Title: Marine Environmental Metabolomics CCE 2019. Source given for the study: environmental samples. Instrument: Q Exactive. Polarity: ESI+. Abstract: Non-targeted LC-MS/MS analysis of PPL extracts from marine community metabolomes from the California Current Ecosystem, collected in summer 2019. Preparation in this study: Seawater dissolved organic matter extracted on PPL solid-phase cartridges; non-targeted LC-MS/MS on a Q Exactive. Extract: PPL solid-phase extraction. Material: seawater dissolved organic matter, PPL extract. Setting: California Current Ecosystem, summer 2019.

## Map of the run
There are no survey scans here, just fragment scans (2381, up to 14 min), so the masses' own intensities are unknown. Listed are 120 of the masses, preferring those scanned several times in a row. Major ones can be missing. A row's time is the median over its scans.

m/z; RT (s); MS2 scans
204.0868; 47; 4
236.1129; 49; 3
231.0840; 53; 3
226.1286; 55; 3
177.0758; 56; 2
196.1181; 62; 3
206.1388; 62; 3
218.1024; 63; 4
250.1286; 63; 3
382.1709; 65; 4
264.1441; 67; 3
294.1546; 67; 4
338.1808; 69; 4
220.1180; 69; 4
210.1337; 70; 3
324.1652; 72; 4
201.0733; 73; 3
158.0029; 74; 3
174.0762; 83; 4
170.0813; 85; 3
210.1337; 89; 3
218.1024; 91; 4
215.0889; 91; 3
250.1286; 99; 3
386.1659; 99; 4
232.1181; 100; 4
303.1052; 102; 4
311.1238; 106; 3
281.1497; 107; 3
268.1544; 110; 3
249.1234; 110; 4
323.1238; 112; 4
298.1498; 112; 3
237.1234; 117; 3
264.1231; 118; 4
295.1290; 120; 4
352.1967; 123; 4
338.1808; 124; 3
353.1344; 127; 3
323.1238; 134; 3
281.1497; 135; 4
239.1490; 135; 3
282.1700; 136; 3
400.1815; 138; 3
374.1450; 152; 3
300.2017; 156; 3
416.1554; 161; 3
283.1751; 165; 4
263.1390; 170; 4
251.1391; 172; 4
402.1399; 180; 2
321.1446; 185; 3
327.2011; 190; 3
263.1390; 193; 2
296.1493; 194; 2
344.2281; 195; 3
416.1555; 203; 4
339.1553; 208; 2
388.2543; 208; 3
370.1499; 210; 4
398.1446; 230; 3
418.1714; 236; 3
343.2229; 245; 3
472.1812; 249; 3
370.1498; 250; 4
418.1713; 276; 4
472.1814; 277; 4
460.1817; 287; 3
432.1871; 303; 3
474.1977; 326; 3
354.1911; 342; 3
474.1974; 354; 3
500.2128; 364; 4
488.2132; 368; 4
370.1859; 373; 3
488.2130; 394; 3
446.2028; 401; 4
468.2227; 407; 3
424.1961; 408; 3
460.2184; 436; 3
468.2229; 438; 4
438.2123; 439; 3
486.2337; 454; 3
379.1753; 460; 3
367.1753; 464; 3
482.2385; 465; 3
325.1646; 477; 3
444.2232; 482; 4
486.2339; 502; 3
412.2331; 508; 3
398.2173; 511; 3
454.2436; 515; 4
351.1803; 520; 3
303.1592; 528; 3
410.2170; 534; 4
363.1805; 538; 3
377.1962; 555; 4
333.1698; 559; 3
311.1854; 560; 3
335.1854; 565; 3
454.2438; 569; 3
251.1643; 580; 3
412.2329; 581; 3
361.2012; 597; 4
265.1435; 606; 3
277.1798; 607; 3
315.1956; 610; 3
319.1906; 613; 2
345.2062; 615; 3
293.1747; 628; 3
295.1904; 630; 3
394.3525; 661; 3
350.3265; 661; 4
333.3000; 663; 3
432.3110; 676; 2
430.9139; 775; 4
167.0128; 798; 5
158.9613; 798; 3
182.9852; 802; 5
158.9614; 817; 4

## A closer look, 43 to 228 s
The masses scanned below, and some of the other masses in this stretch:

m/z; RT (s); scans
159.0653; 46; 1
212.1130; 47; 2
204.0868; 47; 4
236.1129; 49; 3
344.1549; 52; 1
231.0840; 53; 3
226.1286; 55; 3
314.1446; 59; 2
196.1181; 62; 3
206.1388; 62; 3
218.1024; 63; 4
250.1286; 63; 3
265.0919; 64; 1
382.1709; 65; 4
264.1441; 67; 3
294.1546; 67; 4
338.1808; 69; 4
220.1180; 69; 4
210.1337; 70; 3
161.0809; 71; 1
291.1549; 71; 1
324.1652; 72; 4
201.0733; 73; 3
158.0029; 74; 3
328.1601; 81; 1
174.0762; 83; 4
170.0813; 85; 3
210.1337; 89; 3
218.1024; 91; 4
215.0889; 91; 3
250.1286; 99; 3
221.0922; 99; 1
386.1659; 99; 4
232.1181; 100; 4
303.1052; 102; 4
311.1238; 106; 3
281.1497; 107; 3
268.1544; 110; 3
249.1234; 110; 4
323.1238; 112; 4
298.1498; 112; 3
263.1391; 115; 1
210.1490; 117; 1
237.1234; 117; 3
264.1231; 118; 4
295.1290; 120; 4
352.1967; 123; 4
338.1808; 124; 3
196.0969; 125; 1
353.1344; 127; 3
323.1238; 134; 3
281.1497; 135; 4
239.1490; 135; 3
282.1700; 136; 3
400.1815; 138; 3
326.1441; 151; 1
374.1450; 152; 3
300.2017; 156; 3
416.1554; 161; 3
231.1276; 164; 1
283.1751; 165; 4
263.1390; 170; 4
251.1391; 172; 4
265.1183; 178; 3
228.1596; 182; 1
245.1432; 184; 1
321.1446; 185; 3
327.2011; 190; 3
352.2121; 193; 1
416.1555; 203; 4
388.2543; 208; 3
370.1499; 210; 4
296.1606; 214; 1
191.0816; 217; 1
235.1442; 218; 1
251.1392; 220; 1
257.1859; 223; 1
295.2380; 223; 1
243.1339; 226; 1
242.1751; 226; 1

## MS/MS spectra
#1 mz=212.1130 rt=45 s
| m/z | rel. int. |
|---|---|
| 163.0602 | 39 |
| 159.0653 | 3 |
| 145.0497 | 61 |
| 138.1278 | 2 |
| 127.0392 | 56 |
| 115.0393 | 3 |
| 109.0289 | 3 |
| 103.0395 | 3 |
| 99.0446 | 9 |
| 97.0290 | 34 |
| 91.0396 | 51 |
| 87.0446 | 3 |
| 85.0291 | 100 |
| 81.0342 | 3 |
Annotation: [M+NH4]+ of C7H14O6; a weak lead is Methyl beta-galactoside, COC1OC(CO)C(O)C(O)C1O or something close to it. Estimated probability 0.51. Class: Organooxygen compounds.
Peak formulas, by exact mass:
  85.0291: C4H5O2+
  91.0396: C3H7O3+
  97.0290: C5H5O2+
  99.0446: C5H7O2+
  127.0392: C6H7O3+
  145.0497: C6H9O4+
  163.0602: C6H11O5+

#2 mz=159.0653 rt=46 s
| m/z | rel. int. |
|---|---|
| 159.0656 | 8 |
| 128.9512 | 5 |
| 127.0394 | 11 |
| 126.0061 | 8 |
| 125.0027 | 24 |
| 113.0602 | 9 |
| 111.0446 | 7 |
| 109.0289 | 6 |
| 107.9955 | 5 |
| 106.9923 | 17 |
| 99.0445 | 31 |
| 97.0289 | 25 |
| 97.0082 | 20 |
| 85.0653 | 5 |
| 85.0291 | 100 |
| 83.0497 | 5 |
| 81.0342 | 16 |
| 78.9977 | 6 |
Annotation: Elutes with scan 1, and together they fit one molecule, C7H14O6, as [M+NH4]+ there and [M+H-2H2O]+ here. So this ion is probably C7H11O4+.
Peak formulas, by exact mass:
  81.0342: C5H5O+ (loss of C2H6O3)
  83.0497: C5H7O+ (loss of C2H4O3)
  85.0291: C4H5O2+ (loss of C3H6O2)
  85.0653: C5H9O+ (loss of C2H2O3)
  97.0289: C5H5O2+ (loss of C2H6O2)
  99.0445: C5H7O2+ (loss of C2H4O2)
  109.0289: C6H5O2+
  111.0446: C6H7O2+ (loss of CH4O2)
  113.0602: C6H9O2+ (loss of CH2O2)
  127.0394: C6H7O3+ (loss of CH4O)
  159.0656: C7H11O4+ (precursor)

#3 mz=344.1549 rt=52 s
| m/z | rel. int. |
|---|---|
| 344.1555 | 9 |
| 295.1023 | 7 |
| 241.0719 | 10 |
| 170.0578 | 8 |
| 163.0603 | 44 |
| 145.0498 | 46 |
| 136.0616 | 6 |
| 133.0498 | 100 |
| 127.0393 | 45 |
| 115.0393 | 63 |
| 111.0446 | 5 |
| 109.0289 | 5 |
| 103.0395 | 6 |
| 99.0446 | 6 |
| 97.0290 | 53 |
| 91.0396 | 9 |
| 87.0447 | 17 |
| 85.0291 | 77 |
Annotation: Likely formula C12H22O10 ([M+NH4]+, ion C12H26NO10+). Estimated probability 0.98. Class: Organooxygen compounds.
Peak formulas, by exact mass:
  85.0291: C4H5O2+
  87.0447: C4H7O2+
  91.0396: C3H7O3+
  97.0290: C5H5O2+
  99.0446: C5H7O2+
  103.0395: C4H7O3+
  109.0289: C6H5O2+
  111.0446: C6H7O2+
  115.0393: C5H7O3+
  127.0393: C6H7O3+
  133.0498: C5H9O4+
  145.0498: C6H9O4+
  163.0603: C6H11O5+
  241.0719: C11H13O6+
  295.1023: C11H19O9+
  344.1555: C12H26NO10+ (precursor)

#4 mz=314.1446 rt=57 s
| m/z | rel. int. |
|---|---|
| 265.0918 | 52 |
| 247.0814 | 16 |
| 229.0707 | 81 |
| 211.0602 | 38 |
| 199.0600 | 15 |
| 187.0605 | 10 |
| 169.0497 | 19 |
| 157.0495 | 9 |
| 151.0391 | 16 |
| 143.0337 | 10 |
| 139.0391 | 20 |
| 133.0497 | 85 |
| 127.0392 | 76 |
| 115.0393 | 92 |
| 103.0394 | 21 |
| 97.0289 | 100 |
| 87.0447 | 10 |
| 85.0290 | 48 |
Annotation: Likely formula C11H20O9 ([M+NH4]+, ion C11H24NO9+). Estimated probability 0.96. Class: Organooxygen compounds.
Peak formulas, by exact mass:
  85.0290: C4H5O2+
  87.0447: C4H7O2+
  97.0289: C5H5O2+
  103.0394: C4H7O3+
  115.0393: C5H7O3+
  127.0392: C6H7O3+
  133.0497: C5H9O4+
  139.0391: C7H7O3+
  143.0337: C6H7O4+
  151.0391: C8H7O3+
  157.0495: C7H9O4+
  169.0497: C8H9O4+
  187.0605: C8H11O5+
  199.0600: C9H11O5+
  211.0602: C10H11O5+
  229.0707: C10H13O6+
  247.0814: C10H15O7+
  265.0918: C10H17O8+

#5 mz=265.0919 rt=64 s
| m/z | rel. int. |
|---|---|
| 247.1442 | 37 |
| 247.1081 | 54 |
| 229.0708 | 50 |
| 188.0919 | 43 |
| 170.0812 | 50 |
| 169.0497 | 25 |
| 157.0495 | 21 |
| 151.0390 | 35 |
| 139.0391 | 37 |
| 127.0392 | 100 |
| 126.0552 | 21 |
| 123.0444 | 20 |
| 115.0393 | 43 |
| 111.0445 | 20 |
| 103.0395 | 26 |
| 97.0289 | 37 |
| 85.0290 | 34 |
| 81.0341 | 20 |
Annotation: Ion formula C10H17O8+; adduct and structure open. Estimated probability 1.00.
Peak formulas, by exact mass:
  81.0341: C5H5O+
  85.0290: C4H5O2+
  97.0289: C5H5O2+
  103.0395: C4H7O3+
  111.0445: C6H7O2+
  115.0393: C5H7O3+
  123.0444: C7H7O2+
  127.0392: C6H7O3+
  139.0391: C7H7O3+
  151.0390: C8H7O3+
  157.0495: C7H9O4+
  169.0497: C8H9O4+
  229.0708: C10H13O6+ (loss of 2 H2O)

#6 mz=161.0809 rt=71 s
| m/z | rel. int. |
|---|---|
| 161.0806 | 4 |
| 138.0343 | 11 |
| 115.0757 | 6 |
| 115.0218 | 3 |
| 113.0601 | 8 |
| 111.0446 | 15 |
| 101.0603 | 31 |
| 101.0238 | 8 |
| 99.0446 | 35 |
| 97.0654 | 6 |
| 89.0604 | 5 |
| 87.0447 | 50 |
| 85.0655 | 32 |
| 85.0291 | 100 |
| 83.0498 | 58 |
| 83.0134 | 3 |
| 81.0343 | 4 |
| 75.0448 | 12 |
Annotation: Ion formula C7H13O4+; adduct and structure open. Estimated probability 1.00.
Peak formulas, by exact mass:
  75.0448: C3H7O2+ (loss of C4H6O2)
  83.0498: C5H7O+ (loss of C2H6O3)
  85.0291: C4H5O2+ (loss of C3H8O2)
  85.0655: C5H9O+ (loss of C2H4O3)
  87.0447: C4H7O2+ (loss of C3H6O2)
  89.0604: C4H9O2+ (loss of C3H4O2)
  97.0654: C6H9O+ (loss of CH2O2 + H2O)
  99.0446: C5H7O2+ (loss of C2H6O2)
  101.0238: C4H5O3+ (loss of C3H8O)
  101.0603: C5H9O2+ (loss of C2H4O2)
  111.0446: C6H7O2+
  113.0601: C6H9O2+ (loss of CH4O2)
  115.0757: C6H11O2+ (loss of CH2O2)
  161.0806: C7H13O4+ (precursor)

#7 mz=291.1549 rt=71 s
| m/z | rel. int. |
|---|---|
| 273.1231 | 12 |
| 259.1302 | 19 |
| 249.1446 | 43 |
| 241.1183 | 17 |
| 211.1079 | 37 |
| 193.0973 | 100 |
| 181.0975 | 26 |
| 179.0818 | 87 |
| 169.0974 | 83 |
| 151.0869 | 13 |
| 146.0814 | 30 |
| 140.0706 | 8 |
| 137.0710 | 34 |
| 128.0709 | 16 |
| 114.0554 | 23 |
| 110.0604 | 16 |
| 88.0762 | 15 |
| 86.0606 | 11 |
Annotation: Likely formula C12H22N2O6 ([M+H]+, ion C12H23N2O6+). Estimated probability 0.92.
Peak formulas, by exact mass:
  86.0606: C4H8NO+
  88.0762: C4H10NO+
  110.0604: C6H8NO+
  114.0554: C5H8NO2+
  128.0709: C6H10NO2+
  137.0710: C7H9N2O+
  140.0706: C7H10NO2+
  146.0814: C6H12NO3+
  151.0869: C8H11N2O+
  169.0974: C8H13N2O2+
  179.0818: C9H11N2O2+
  181.0975: C9H13N2O2+
  193.0973: C10H13N2O2+
  211.1079: C10H15N2O3+
  241.1183: C11H17N2O4+
  249.1446: C10H21N2O5+ (loss of C2H2O)
  259.1302: C11H19N2O5+ (loss of CH4O)

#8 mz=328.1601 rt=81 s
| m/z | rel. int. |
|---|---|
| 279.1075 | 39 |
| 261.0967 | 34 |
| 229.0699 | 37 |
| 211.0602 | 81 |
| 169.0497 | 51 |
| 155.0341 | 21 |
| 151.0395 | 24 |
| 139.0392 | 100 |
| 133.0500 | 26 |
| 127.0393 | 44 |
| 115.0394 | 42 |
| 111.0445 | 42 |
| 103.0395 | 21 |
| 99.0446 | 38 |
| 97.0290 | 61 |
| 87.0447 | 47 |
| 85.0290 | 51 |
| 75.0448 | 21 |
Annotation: Likely formula C12H22O9 ([M+NH4]+, ion C12H26NO9+). Estimated probability 0.96. Class: Organooxygen compounds.
Peak formulas, by exact mass:
  75.0448: C3H7O2+
  85.0290: C4H5O2+
  87.0447: C4H7O2+
  97.0290: C5H5O2+
  99.0446: C5H7O2+
  103.0395: C4H7O3+
  111.0445: C6H7O2+
  115.0394: C5H7O3+
  127.0393: C6H7O3+
  133.0500: C5H9O4+
  139.0392: C7H7O3+
  151.0395: C8H7O3+
  155.0341: C7H7O4+
  169.0497: C8H9O4+
  211.0602: C10H11O5+
  279.1075: C11H19O8+

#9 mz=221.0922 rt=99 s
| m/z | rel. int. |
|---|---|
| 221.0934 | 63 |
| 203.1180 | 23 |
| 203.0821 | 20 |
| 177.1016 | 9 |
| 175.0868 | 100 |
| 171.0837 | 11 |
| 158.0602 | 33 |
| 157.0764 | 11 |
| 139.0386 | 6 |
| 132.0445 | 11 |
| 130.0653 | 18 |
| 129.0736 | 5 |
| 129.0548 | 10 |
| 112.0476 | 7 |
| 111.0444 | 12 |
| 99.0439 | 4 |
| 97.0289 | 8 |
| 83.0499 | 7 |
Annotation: Likely formula C11H12N2O3 ([M+H]+, ion C11H13N2O3+). Estimated probability 0.90.
Peak formulas, by exact mass:
  83.0499: C5H7O+
  97.0289: C5H5O2+
  111.0444: C6H7O2+
  129.0548: C6H9O3+ (loss of C5H4N2)
  130.0653: C9H8N+ (loss of C2H5NO3)
  132.0445: C8H6NO+ (loss of C3H7NO2)
  139.0386: C7H7O3+ (loss of C4H6N2)
  157.0764: C10H9N2+ (loss of CH2O2 + H2O)
  158.0602: C10H8NO+ (loss of CH5NO2)
  175.0868: C10H11N2O+ (loss of CH2O2)
  203.0821: C11H11N2O2+ (loss of H2O)
  221.0934: C11H13N2O3+ (precursor)
Chance of each structure for C11H12N2O3 [M+H]+:
  Oxindolylalanine, NC(CC1C(=O)Nc2ccccc21)C(=O)O (47%)
  something else (53%)

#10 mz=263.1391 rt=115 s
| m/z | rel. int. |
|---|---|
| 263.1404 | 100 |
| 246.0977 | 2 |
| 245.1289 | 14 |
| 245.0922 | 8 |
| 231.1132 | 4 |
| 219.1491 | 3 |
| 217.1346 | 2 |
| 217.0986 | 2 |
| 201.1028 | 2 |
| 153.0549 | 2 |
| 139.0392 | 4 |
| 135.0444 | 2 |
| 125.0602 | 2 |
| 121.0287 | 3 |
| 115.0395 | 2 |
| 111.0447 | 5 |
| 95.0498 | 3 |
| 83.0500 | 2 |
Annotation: Likely formula C14H18N2O3 ([M+H]+, ion C14H19N2O3+). Estimated probability 0.77.
Peak formulas, by exact mass:
  83.0500: C5H7O+
  95.0498: C6H7O+
  111.0447: C6H7O2+
  115.0395: C5H7O3+
  121.0287: C7H5O2+
  125.0602: C7H9O2+
  135.0444: C8H7O2+
  139.0392: C7H7O3+
  153.0549: C8H9O3+
  201.1028: C12H13N2O+ (loss of C2H6O2)
  217.0986: C12H13N2O2+ (loss of C2H6O)
  217.1346: C13H17N2O+ (loss of CH2O2)
  219.1491: C13H19N2O+ (loss of CO2)
  231.1132: C13H15N2O2+ (loss of CH4O)
  245.1289: C14H17N2O2+ (loss of H2O)
  263.1404: C14H19N2O3+ (precursor)

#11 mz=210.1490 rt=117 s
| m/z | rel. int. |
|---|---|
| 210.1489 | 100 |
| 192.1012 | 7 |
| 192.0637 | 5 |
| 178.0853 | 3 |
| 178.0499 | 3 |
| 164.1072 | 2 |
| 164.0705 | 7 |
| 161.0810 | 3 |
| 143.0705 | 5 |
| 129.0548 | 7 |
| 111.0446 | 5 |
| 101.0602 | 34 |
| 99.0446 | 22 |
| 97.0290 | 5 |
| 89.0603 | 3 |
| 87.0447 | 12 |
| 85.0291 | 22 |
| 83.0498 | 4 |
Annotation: Ion formula C12H20NO2+; adduct and structure open. Estimated probability 0.99.
Peak formulas, by exact mass:
  83.0498: C5H7O+
  85.0291: C4H5O2+
  87.0447: C4H7O2+
  97.0290: C5H5O2+
  99.0446: C5H7O2+
  101.0602: C5H9O2+
  111.0446: C6H7O2+ (loss of C6H13N)
  164.1072: C10H14NO+ (loss of C2H6O)
  210.1489: C12H20NO2+ (precursor)

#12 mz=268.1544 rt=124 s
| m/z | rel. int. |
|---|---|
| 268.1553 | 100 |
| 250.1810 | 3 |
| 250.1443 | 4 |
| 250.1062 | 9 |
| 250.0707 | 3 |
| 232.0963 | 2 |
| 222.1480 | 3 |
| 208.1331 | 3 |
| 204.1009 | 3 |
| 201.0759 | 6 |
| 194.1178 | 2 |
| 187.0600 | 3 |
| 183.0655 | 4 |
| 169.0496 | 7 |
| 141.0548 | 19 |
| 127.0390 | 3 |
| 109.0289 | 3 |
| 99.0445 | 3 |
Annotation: Ion formula C14H22NO4+; adduct and structure open. Estimated probability 0.99.
Peak formulas, by exact mass:
  99.0445: C5H7O2+
  109.0289: C6H5O2+
  127.0390: C6H7O3+
  141.0548: C7H9O3+
  169.0496: C8H9O4+ (loss of C6H13N)
  183.0655: C9H11O4+ (loss of C5H11N)
  194.1178: C11H16NO2+ (loss of C3H6O2)
  208.1331: C12H18NO2+ (loss of C2H4O2)
  250.1443: C14H20NO3+ (loss of H2O)
  268.1553: C14H22NO4+ (precursor)

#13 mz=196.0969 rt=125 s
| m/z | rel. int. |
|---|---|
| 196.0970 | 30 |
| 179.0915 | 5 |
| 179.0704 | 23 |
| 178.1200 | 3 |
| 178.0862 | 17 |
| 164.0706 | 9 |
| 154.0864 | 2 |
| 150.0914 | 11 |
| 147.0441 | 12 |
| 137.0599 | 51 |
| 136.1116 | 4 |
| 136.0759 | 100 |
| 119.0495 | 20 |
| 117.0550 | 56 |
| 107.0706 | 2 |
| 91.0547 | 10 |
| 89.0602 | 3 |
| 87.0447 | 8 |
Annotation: Ion formula C10H14NO3+; adduct and structure open. Estimated probability 1.00.
Peak formulas, by exact mass:
  87.0447: C4H7O2+
  91.0547: C7H7+
  117.0550: C5H9O3+ (loss of C5H5N)
  119.0495: C8H7O+ (loss of C2H7NO2)
  136.0759: C8H10NO+ (loss of C2H4O2)
  137.0599: C8H9O2+ (loss of C2H5NO)
  147.0441: C9H7O2+
  150.0914: C9H12NO+ (loss of CH2O2)
  164.0706: C9H10NO2+ (loss of CH4O)
  178.0862: C10H12NO2+ (loss of H2O)
  179.0704: C10H11O3+ (loss of NH3)
  196.0970: C10H14NO3+ (precursor)

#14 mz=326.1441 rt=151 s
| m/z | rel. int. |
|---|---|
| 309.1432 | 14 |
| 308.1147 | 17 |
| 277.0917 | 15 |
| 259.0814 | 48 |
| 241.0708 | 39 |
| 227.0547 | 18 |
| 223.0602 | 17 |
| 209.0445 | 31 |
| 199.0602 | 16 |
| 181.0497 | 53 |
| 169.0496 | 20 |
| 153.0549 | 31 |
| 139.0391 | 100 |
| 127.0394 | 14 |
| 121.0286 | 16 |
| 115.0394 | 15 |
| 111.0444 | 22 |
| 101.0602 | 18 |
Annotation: Likely formula C12H20O9 ([M+NH4]+, ion C12H24NO9+). Estimated probability 0.97.
Peak formulas, by exact mass:
  101.0602: C5H9O2+
  111.0444: C6H7O2+
  115.0394: C5H7O3+
  121.0286: C7H5O2+
  127.0394: C6H7O3+
  139.0391: C7H7O3+
  153.0549: C8H9O3+
  169.0496: C8H9O4+
  181.0497: C9H9O4+
  199.0602: C9H11O5+
  209.0445: C10H9O5+
  223.0602: C11H11O5+
  241.0708: C11H13O6+
  259.0814: C11H15O7+
  277.0917: C11H17O8+

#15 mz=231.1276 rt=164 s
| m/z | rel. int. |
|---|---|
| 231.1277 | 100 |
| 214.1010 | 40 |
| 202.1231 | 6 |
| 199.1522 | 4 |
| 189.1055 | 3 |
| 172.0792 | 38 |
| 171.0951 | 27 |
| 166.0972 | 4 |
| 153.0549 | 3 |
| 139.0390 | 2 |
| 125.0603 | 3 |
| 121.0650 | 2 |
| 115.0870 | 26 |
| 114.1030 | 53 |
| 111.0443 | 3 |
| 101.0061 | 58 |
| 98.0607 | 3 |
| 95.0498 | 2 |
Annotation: Likely formula C9H18N4OS ([M+H]+, ion C9H19N4OS+). Estimated probability 0.96. Class: Carboxylic acids and derivatives.
Peak formulas, by exact mass:
  95.0498: C6H7O+
  98.0607: C5H8NO+
  101.0061: C4H5OS+
  114.1030: C5H12N3+
  115.0870: C5H11N2O+
  166.0972: C8H12N3O+
  171.0951: C8H15N2S+ (loss of CH4N2O)
  172.0792: C8H14NOS+ (loss of CH5N3)
  189.1055: C8H17N2OS+ (loss of CH2N2)
  214.1010: C9H16N3OS+ (loss of NH3)
  231.1277: C9H19N4OS+ (precursor)
Chance of each structure for C9H18N4OS [M+H]+:
  CSC=CC(=O)NCCCCNC(=N)N (in silico) (16%)
  CSC=CC(=O)NC(=N)NCCCCN (in silico) (4%)
  something else (80%)

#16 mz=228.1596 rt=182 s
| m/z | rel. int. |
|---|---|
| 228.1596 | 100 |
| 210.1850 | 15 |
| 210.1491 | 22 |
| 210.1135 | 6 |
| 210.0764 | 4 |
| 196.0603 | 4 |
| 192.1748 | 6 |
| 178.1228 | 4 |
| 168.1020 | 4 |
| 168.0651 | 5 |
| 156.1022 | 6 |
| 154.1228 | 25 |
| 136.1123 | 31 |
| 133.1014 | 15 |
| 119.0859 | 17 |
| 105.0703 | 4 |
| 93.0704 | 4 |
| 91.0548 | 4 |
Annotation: Likely formula C12H21NO3 ([M+H]+, ion C12H22NO3+). Estimated probability 0.95.
Peak formulas, by exact mass:
  91.0548: C7H7+
  93.0704: C7H9+
  105.0703: C8H9+
  119.0859: C9H11+
  133.1014: C10H13+
  136.1123: C9H14N+ (loss of C3H8O3)
  154.1228: C9H16NO+ (loss of C3H6O2)
  156.1022: C8H14NO2+ (loss of C4H8O)
  168.1020: C9H14NO2+ (loss of C3H8O)
  178.1228: C11H16NO+
  210.1491: C12H20NO2+ (loss of H2O)
  228.1596: C12H22NO3+ (precursor)

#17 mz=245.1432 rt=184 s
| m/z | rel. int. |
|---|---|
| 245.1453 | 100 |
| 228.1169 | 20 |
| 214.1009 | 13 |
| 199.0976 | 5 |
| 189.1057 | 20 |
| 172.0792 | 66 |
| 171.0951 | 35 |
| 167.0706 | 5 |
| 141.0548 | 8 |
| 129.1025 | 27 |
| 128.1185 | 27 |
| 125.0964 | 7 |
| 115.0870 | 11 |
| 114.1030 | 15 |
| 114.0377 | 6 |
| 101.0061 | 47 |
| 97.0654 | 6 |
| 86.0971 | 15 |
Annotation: Ion C10H21N4OS+; neutral C10H20N4OS, RDBE 3; structure open.
Peak formulas, by exact mass:
  86.0971: C5H12N+
  97.0654: C6H9O+
  101.0061: C4H5OS+
  114.0377: C5H8NS+
  114.1030: C5H12N3+
  115.0870: C5H11N2O+
  125.0964: C8H13O+
  128.1185: C6H14N3+
  129.1025: C6H13N2O+
  171.0951: C8H15N2S+ (loss of C2H6N2O)
  172.0792: C8H14NOS+ (loss of C2H7N3)
  189.1057: C8H17N2OS+ (loss of C2H4N2)
  214.1009: C9H16N3OS+ (loss of CH5N)
  228.1169: C10H18N3OS+ (loss of NH3)
  245.1453: C10H21N4OS+ (precursor)

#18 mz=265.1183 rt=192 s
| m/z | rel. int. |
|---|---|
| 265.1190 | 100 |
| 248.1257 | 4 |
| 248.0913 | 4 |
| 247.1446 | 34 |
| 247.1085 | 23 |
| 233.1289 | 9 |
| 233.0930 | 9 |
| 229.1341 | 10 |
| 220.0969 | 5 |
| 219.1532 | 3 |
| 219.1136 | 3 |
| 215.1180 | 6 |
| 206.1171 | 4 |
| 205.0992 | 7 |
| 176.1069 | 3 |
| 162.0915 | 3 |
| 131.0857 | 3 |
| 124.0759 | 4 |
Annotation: Ion formula C13H17N2O4+; adduct and structure open.

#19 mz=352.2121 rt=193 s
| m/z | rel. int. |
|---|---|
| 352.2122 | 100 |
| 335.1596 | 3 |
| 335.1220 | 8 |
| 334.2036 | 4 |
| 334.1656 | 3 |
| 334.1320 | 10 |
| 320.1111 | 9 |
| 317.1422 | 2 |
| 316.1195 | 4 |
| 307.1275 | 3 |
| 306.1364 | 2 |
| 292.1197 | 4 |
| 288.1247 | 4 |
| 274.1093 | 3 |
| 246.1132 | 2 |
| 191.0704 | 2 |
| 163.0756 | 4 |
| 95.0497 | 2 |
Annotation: Best ion formula, uncertain: C19H30NO5+.

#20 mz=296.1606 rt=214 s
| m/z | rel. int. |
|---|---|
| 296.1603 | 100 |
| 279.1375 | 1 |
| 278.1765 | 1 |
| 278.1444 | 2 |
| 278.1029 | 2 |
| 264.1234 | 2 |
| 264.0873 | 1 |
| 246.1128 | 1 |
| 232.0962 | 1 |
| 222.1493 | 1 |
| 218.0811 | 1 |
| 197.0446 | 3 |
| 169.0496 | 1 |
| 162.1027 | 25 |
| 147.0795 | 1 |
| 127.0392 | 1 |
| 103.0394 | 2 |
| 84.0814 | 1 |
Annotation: Ion formula C14H22N3O4+; adduct and structure open. Another ion of the same compound would help confirm this. Estimated probability 0.93.
Peak formulas, by exact mass:
  84.0814: C5H10N+
  103.0394: C4H7O3+
  127.0392: C6H7O3+
  162.1027: C9H12N3+
  169.0496: C8H9O4+
  197.0446: C7H7N3O4+•
  222.1493: C13H20NO2+ (loss of CH2N2O2)
  296.1603: C14H22N3O4+ (precursor)

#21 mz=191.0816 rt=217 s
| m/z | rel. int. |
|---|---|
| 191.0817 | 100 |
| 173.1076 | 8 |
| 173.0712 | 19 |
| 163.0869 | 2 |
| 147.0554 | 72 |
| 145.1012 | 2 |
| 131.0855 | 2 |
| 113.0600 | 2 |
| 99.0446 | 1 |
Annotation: Ion formula C10H11N2O2+; adduct and structure open. Estimated probability 1.00.
Peak formulas, by exact mass:
  147.0554: C8H7N2O+ (loss of C2H4O)
  173.0712: C10H9N2O+ (loss of H2O)
  191.0817: C10H11N2O2+ (precursor)

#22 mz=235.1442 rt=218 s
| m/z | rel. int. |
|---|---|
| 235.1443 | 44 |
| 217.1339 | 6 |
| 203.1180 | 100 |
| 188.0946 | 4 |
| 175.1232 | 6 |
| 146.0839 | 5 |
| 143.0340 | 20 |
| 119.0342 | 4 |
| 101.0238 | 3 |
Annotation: Best ion formula, uncertain: C13H19N2O2+. Estimated probability 0.55.
Peak formulas, by exact mass:
  175.1232: C11H15N2+ (loss of C2H4O2)
  203.1180: C12H15N2O+ (loss of CH4O)
  217.1339: C13H17N2O+ (loss of H2O)
  235.1443: C13H19N2O2+ (precursor)

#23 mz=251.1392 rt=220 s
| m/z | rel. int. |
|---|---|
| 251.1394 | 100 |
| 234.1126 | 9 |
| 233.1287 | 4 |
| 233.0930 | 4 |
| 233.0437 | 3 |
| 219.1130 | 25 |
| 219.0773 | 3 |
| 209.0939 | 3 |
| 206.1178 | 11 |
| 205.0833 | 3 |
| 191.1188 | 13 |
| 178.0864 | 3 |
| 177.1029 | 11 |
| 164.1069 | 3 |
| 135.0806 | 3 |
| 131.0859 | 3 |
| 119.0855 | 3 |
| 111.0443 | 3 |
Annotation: Likely formula C13H18N2O3 ([M+H]+, ion C13H19N2O3+). Estimated probability 0.76.
Peak formulas, by exact mass:
  111.0443: C6H7O2+
  119.0855: C9H11+
  131.0859: C10H11+
  135.0806: C9H11O+
  164.1069: C10H14NO+ (loss of C3H5NO2)
  177.1029: C10H13N2O+ (loss of C3H6O2)
  178.0864: C10H12NO2+ (loss of C3H7NO)
  191.1188: C11H15N2O+ (loss of C2H4O2)
  206.1178: C12H16NO2+ (loss of CH3NO)
  219.1130: C12H15N2O2+ (loss of CH4O)
  233.1287: C13H17N2O2+ (loss of H2O)
  234.1126: C13H16NO3+ (loss of NH3)
  251.1394: C13H19N2O3+ (precursor)
Chance of each structure for C13H18N2O3 [M+H]+:
  Lacosamide, COCC(NC(C)=O)C(=O)NCc1ccccc1 (12%)
  something else (88%)

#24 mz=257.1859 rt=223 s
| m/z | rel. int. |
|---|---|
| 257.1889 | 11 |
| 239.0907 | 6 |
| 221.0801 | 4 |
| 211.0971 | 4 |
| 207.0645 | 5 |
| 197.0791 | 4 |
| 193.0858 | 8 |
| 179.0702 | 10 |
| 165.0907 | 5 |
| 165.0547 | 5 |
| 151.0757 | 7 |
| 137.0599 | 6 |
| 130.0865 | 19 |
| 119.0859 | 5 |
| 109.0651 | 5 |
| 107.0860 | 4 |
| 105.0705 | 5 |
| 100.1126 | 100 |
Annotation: Ion formula C13H25N2O3+; adduct and structure open. Estimated probability 0.95. Class: Carboxylic acids and derivatives.
Peak formulas, by exact mass:
  100.1126: C6H14N+
  105.0705: C8H9+
  107.0860: C8H11+
  109.0651: C7H9O+
  119.0859: C9H11+
  130.0865: C6H12NO2+
  137.0599: C8H9O2+
  165.0907: C10H13O2+
  257.1889: C13H25N2O3+ (precursor)
Chance of each structure for C13H24N2O3 [M+H]+:
  CCC(C)C(NC)C(=O)N1CCCC1C(=O)OC (in silico) (12%)
  something else (88%)

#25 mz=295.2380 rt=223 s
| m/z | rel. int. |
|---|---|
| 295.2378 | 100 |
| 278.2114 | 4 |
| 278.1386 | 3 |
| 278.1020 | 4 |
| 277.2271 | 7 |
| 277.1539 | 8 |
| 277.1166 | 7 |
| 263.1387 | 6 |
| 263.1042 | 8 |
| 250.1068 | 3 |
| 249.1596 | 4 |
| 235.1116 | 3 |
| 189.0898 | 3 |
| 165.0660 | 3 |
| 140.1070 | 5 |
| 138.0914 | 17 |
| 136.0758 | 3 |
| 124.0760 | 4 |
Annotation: Best ion formula, uncertain: C17H31N2O2+.

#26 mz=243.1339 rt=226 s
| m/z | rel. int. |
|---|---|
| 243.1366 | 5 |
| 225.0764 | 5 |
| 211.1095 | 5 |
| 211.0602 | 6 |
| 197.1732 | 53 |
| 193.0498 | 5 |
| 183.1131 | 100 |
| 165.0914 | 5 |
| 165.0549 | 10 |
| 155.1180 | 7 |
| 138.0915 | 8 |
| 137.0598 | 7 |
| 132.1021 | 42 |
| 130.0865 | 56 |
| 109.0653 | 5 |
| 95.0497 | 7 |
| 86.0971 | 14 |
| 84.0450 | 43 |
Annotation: Ion formula C11H19N2O4+; adduct and structure open. Estimated probability 1.00. Class: Carboxylic acids and derivatives.
Peak formulas, by exact mass:
  84.0450: C4H6NO+
  86.0971: C5H12N+
  95.0497: C6H7O+
  109.0653: C7H9O+
  130.0865: C6H12NO2+
  132.1021: C6H14NO2+
  137.0598: C8H9O2+
  138.0915: C8H12NO+
  155.1180: C8H15N2O+ (loss of C3H4O3)
  165.0549: C9H9O3+
  165.0914: C10H13O2+ (loss of CH6N2O2)
  183.1131: C9H15N2O2+ (loss of C2H4O2)
  243.1366: C11H19N2O4+ (precursor)

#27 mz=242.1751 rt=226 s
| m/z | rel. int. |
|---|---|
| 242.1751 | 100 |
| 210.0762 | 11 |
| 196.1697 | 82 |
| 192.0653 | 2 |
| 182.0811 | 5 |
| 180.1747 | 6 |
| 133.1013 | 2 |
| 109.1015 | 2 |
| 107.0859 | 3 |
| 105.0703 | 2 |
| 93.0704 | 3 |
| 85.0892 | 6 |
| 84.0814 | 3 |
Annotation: Likely formula C13H23NO3 ([M+H]+, ion C13H24NO3+). Estimated probability 0.86.
Peak formulas, by exact mass:
  107.0859: C8H11+
  180.1747: C12H22N+ (loss of CH2O3)
  196.1697: C12H22NO+ (loss of CH2O2)
  242.1751: C13H24NO3+ (precursor)

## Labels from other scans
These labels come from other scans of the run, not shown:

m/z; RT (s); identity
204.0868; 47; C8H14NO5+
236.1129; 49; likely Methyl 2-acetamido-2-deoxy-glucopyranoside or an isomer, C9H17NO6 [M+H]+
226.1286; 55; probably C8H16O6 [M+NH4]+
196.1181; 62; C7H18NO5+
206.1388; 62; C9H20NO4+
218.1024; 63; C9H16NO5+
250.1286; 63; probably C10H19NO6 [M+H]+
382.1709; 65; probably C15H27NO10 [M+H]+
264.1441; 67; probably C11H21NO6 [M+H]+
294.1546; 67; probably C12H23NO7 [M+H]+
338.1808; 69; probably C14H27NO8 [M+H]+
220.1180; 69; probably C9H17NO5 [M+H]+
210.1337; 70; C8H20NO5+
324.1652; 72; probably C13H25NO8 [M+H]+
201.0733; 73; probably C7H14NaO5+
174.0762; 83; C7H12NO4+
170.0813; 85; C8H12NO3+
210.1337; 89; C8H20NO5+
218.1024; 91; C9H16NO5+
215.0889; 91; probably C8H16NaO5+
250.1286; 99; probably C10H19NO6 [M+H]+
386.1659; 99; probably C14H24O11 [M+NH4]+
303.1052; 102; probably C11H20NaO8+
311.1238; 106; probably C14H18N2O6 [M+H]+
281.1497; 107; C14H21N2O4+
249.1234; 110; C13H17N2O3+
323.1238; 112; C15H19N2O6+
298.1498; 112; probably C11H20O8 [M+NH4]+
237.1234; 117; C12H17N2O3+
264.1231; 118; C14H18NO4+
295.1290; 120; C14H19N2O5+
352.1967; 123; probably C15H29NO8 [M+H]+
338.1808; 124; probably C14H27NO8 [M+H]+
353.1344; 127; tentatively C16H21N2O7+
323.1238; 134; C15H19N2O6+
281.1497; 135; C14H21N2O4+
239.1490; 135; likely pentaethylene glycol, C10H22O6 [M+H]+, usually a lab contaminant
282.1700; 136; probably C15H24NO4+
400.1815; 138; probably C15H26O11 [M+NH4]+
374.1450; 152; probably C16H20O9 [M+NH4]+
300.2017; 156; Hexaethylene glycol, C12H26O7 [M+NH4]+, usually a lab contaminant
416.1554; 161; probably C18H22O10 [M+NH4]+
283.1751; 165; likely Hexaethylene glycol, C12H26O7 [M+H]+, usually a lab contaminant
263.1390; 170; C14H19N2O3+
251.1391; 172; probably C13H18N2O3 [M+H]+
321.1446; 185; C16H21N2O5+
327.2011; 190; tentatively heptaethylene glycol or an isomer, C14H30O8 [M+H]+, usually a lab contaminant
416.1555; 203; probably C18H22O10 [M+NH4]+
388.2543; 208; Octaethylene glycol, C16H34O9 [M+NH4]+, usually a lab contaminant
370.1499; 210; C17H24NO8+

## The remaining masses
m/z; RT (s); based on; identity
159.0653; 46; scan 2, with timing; probably [M+H-2H2O]+ of the molecule that gives 212.1130 (tentatively Methyl beta-galactoside or an isomer)
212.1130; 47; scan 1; tentatively Methyl beta-galactoside or an isomer, C7H14O6 [M+NH4]+
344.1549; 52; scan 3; probably C12H22O10 [M+NH4]+
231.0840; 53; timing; probably [M+Na]+ of the molecule that gives 226.1286 (C8H16O6)
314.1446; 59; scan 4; probably C11H20O9 [M+NH4]+
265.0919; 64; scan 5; C10H17O8+
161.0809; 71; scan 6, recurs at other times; C7H13O4+ (perhaps background, or a peak's tail)
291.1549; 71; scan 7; probably C12H22N2O6 [M+H]+
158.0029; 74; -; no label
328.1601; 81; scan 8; probably C12H22O9 [M+NH4]+
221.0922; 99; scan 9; probably C11H12N2O3 [M+H]+
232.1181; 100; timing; probably [M+H-H2O]+ of the molecule that gives 250.1286 (C10H19NO6)
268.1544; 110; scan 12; C14H22NO4+
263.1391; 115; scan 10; probably C14H18N2O3 [M+H]+
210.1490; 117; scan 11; C12H20NO2+
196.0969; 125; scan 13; C10H14NO3+
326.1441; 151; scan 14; probably C12H20O9 [M+NH4]+
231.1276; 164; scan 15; probably C9H18N4OS [M+H]+
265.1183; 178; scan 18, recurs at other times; probably C13H17N2O4+ (perhaps background, or a peak's tail)
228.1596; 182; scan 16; probably C12H21NO3 [M+H]+
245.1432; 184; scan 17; C10H21N4OS+
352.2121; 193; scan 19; tentatively C19H30NO5+
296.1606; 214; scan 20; probably C14H22N3O4+
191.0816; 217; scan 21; C10H11N2O2+
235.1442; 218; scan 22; tentatively C13H19N2O2+
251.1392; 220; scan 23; probably C13H18N2O3 [M+H]+
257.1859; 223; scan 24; C13H25N2O3+
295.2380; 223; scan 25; tentatively C17H31N2O2+
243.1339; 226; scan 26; C11H19N2O4+
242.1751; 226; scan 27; probably C13H23NO3 [M+H]+

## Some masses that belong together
- At 47 s, 2 masses probably come from one molecule, tentatively Methyl beta-galactoside or an isomer (C7H14O6): 212.1130 [M+NH4]+ and 159.0653 [M+H-2H2O]+.
- At 55 s, 2 masses probably come from one molecule, C8H16O6: 226.1286 [M+NH4]+ and 231.0840 [M+Na]+.
- At 99 s, 2 masses probably come from one molecule, C10H19NO6: 250.1286 [M+H]+ and 232.1181 [M+H-H2O]+.